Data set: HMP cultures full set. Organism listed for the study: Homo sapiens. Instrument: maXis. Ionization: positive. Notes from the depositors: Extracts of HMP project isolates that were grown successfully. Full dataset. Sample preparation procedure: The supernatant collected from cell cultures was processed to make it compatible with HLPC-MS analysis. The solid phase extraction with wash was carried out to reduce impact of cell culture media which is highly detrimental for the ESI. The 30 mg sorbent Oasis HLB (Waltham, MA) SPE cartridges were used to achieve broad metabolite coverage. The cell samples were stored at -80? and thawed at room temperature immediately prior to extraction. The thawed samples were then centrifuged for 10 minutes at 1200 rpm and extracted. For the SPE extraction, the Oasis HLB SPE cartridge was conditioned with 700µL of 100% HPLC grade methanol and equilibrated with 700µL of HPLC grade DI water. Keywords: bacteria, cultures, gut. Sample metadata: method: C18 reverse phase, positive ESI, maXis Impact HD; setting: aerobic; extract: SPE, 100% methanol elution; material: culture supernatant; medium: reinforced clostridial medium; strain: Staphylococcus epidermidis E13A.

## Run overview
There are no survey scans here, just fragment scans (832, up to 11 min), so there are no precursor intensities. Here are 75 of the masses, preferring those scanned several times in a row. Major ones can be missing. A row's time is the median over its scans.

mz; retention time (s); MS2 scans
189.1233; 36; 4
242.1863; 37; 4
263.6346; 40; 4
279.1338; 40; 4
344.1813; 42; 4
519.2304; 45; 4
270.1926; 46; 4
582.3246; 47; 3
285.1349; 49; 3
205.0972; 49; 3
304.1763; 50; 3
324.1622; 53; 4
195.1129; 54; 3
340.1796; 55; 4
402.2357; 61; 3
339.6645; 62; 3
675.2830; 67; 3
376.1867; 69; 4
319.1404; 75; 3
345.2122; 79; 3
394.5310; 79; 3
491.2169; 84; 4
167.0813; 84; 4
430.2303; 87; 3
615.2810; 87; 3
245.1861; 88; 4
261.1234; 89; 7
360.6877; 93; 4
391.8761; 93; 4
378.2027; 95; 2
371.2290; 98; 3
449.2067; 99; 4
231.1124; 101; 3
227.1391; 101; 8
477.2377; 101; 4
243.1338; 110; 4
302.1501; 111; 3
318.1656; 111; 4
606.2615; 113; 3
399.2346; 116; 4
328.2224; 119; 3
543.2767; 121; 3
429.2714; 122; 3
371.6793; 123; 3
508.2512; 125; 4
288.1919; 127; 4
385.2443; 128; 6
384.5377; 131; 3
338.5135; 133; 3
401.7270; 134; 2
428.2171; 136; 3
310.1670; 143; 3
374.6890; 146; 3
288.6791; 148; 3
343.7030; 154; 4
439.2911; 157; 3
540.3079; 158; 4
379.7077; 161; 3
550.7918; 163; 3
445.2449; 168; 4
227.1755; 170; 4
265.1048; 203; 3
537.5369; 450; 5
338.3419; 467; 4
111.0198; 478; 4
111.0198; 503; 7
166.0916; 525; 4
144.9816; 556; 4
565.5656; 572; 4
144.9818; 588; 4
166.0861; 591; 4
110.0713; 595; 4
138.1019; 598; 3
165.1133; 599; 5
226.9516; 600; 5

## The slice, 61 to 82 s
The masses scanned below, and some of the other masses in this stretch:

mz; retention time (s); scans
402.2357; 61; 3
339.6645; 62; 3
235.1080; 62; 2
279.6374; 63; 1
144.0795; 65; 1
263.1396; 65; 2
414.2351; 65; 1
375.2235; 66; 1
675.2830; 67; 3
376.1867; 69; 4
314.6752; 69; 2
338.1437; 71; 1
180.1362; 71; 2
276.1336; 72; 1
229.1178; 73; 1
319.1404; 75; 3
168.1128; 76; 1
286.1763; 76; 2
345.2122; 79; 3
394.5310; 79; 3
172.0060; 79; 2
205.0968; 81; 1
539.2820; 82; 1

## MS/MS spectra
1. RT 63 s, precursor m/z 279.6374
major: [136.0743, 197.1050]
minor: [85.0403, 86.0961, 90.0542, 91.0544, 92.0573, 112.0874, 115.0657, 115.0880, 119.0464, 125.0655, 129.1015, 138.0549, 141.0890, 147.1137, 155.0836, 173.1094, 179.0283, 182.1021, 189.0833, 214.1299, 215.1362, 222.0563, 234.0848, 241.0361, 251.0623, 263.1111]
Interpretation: No annotation.

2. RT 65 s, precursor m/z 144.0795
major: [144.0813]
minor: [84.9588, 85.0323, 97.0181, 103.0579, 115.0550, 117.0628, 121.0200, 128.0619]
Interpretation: Ion formula C10H10N+; adduct and structure open. A better scan would help confirm this.

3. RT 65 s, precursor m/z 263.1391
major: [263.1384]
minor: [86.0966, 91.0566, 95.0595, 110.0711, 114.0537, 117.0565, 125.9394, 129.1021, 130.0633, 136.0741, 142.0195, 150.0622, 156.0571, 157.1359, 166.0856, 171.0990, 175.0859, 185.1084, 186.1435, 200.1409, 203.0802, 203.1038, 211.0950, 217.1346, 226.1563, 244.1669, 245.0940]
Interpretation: Ion formula probably C14H19N2O3+. A better scan would help confirm this.

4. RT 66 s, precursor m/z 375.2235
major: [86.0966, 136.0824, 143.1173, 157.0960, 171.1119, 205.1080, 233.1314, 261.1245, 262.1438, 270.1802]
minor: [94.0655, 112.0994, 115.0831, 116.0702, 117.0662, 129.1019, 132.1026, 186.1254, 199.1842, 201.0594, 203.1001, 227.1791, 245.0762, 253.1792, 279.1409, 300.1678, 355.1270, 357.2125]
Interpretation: Ion formula probably C16H31N4O6+.
Annotated peaks:
  357.2125 C16H29N4O5+ (H2O lost)
  300.1678 C14H24N2O5+•
  270.1802 C13H24N3O3+ (C3H7NO3 lost)
  262.1438 C15H20NO3+
  261.1245 C14H17N2O3+
  245.0762 C9H13N2O6+ (C7H18N2 lost)
  171.1119 C8H15N2O2+
  157.0960 C7H13N2O2+
  143.1173 C7H15N2O+
  132.1026 C6H14NO2+
  129.1019 C6H13N2O+
  117.0662 C4H9N2O2+
  116.0702 C5H10NO2+
  94.0655 C6H8N+
  86.0966 C5H12N+

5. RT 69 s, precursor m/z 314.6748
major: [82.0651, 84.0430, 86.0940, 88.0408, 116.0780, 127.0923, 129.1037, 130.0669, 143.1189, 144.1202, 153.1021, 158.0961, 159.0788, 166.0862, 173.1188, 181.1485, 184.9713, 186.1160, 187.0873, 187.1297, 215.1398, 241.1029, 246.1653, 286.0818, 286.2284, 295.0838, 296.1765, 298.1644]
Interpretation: By mass alone: 82.0651 C5H8N+.

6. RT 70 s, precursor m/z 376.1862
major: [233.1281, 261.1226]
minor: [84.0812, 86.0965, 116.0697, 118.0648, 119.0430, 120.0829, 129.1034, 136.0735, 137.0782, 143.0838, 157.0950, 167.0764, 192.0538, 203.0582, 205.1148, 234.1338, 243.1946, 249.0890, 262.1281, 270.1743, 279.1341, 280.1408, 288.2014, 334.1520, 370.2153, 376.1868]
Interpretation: [M+H]+ of C19H25N3O5; probably Pro-Tyr-Pro, O=C(NC(Cc1ccc(O)cc1)C(=O)N1CCCC1C(=O)O)C1CCCN1 or a near isomer.
Annotated peaks:
  376.1868 precursor
  279.1341 C14H19N2O4+ (C5H7NO lost)
  261.1226 C14H17N2O3+ (C5H9NO2 lost)
  233.1281 C13H17N2O2+ (C6H9NO3 lost)
  116.0697 C5H10NO2+
  86.0965 C5H12N+
  84.0812 C5H10N+

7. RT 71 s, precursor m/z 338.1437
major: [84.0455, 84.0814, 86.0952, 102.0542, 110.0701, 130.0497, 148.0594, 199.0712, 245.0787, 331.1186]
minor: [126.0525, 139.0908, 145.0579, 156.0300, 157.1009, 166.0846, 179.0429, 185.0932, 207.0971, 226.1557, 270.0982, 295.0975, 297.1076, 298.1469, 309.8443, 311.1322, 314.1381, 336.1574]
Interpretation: Neutral losses: HCN to 311.1322. By mass alone: 157.1009 C12H13+, 130.0497 C5H8NO3+, 102.0542 C4H8NO2+, 86.0952 C5H12N+, 84.0814 C5H10N+. Often a marker: 86.0952 (leucine or isoleucine immonium), 84.0814 (lysine or pipecolate immonium); isomers are possible.

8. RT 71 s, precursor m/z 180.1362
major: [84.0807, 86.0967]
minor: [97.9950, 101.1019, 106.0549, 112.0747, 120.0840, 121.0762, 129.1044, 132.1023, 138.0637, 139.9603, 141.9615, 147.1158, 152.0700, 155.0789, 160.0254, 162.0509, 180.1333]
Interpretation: By mass alone: 132.1023 C6H14NO2+, 86.0967 C5H12N+, 84.0807 C5H10N+. Often a marker: 86.0967 (leucine or isoleucine immonium), 84.0807 (lysine or pipecolate immonium); isomers are possible.

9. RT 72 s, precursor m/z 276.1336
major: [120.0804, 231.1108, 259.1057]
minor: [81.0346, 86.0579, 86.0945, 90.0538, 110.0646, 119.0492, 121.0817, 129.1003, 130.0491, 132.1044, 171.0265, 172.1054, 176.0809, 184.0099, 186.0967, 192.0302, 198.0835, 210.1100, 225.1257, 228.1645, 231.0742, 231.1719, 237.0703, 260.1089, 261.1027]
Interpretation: C14H18N3O3+; most likely C14H17N3O3 as [M+H]+. No structure assigned.
Annotated peaks:
  259.1057 C14H15N2O3+ (NH3 lost)
  231.1108 C13H15N2O2+ (CH3NO lost)
  231.0742 C12H11N2O3+ (C2H7N lost)
  176.0809 C9H10N3O+ (C5H8O2 lost)
  130.0491 C5H8NO3+ (C9H10N2 lost)
  120.0804 C8H10N+ (C6H8N2O3 lost)
  119.0492 C8H7O+ (C6H11N3O2 lost)
  90.0538 C3H8NO2+ (C11H10N2O lost)

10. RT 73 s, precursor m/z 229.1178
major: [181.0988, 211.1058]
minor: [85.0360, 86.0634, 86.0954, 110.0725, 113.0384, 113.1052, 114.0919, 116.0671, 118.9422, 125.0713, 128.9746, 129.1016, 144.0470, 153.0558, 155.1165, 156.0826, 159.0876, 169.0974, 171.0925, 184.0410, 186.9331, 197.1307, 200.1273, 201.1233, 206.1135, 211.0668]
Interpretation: C10H17N2O4+; most likely C10H16N2O4 as [M+H]+. No structure assigned.
Annotated peaks:
  211.1058 C10H15N2O3+ (H2O lost)
  201.1233 C9H17N2O3+ (CO lost)
  169.0974 C8H13N2O2+ (C2H4O2 lost)
  155.1165 C8H15N2O+ (C2H2O3 lost)
  129.1016 C6H13N2O+ (C4H4O3 lost)
  125.0713 C6H9N2O+ (C4H8O3 lost)
  114.0919 C6H12NO+ (C4H5NO3 lost)
  113.0384 C9H5+
  86.0954 C5H12N+ (C5H5NO4 lost)
Structure candidates for C10H16N2O4 [M+H]+, most likely first:
  11% 4-(4-acetylpiperazin-1-yl)-4-oxobutanoic acid, CC(=O)N1CCN(C(=O)CCC(=O)O)CC1
  3% CCN1C(=O)N(CCC(=O)O)C(=O)C1(C)C (in silico)
  86% none of these

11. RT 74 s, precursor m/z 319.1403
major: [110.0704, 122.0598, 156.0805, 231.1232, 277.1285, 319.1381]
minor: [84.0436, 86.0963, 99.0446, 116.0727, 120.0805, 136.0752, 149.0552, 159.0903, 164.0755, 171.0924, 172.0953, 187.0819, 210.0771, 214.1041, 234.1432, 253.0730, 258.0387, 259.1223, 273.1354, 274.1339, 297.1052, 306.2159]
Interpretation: C15H19N4O4+; most likely C15H18N4O4 as [M+H]+. No structure assigned. A better scan would help confirm this.
Annotated peaks:
  319.1381 precursor
  277.1285 C13H17N4O3+ (C2H2O lost)
  273.1354 C14H17N4O2+ (CH2O2 lost)
  231.1232 C12H15N4O+ (C3H4O3 lost)
  214.1041 C8H14N4O3+•
  210.0771 C10H12NO4+ (C5H7N3 lost)
  187.0819 C6H11N4O3+ (C9H8O lost)
  172.0953 C8H14NO3+ (C7H5N3O lost)
  171.0924 C11H11N2+ (C4H8N2O4 lost)
  159.0903 C10H11N2+ (C5H8N2O4 lost)
  156.0805 C11H10N+ (C4H9N3O4 lost)
  149.0552 C4H9N2O4+ (C11H10N2 lost)
  136.0752 C8H10NO+ (C7H9N3O3 lost)
  122.0598 C7H8NO+ (C8H11N3O3 lost)
  120.0805 C8H10N+ (C7H9N3O4 lost)
  110.0704 C5H8N3+
  99.0446 C5H7O2+
  86.0963 C5H12N+
  84.0436 C4H6NO+

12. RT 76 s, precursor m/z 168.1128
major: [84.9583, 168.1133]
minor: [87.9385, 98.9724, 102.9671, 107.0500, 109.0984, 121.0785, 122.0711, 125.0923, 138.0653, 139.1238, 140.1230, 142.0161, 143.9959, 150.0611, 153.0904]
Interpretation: Ion formula C8H14N3O+; adduct and structure open. A better scan would help confirm this.

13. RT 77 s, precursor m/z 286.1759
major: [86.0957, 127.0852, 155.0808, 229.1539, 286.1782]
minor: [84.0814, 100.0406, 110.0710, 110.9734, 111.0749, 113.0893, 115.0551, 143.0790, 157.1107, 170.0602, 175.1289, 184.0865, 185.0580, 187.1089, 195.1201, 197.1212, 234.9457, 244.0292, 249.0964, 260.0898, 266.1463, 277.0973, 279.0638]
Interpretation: By mass alone: 86.0957 C5H12N+, 84.0814 C5H10N+. Often a marker: 86.0957 (leucine or isoleucine immonium), 84.0814 (lysine or pipecolate immonium); isomers are possible. Tentative formulas, best first: C13H24N3O4+, score 0.13.

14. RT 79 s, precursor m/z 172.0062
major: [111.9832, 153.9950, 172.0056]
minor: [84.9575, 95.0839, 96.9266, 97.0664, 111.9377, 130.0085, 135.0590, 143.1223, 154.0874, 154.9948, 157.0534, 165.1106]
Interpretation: Ion formula C6H6NO3S+; adduct and structure open. A better scan would help confirm this.

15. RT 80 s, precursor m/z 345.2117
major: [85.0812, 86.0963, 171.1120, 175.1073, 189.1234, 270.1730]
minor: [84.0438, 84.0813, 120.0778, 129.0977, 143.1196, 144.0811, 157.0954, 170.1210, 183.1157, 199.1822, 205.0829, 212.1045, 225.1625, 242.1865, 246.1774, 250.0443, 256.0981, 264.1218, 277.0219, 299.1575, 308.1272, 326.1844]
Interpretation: Ion formula probably C15H29N4O5+. A better scan would help confirm this.
Annotated peaks:
  299.1575 C14H23N2O5+ (CH6N2 lost)
  242.1865 C12H24N3O2+ (C3H5NO3 lost)
  189.1234 C8H17N2O3+ (C7H12N2O2 lost)
  175.1073 C7H15N2O3+ (C8H14N2O2 lost)
  171.1120 C8H15N2O2+ (C7H14N2O3 lost)
  144.0811 C10H10N+
  86.0963 C5H12N+
  84.0813 C5H10N+
  84.0438 C4H6NO+

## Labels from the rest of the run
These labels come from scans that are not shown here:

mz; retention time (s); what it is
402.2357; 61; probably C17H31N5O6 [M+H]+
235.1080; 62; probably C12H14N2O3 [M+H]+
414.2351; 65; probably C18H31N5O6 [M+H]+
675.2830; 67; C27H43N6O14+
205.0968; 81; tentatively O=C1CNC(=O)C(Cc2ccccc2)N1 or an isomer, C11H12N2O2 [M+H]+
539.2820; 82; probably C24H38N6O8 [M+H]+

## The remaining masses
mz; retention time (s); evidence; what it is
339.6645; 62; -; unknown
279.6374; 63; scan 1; unknown
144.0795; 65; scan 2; probably C10H10N+
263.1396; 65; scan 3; tentatively C14H19N2O3+
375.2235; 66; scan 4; tentatively C16H31N4O6+
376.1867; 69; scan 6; likely Pro-Tyr-Pro or an isomer, C19H25N3O5 [M+H]+
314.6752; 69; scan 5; unknown
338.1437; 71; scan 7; unknown
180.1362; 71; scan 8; unknown
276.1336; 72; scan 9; probably C14H17N3O3 [M+H]+
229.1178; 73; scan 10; probably C10H16N2O4 [M+H]+
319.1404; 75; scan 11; probably C15H18N4O4 [M+H]+
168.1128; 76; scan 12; probably C8H14N3O+
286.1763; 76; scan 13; unknown
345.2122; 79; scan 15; tentatively C15H29N4O5+
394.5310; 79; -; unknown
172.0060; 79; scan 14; probably C6H6NO3S+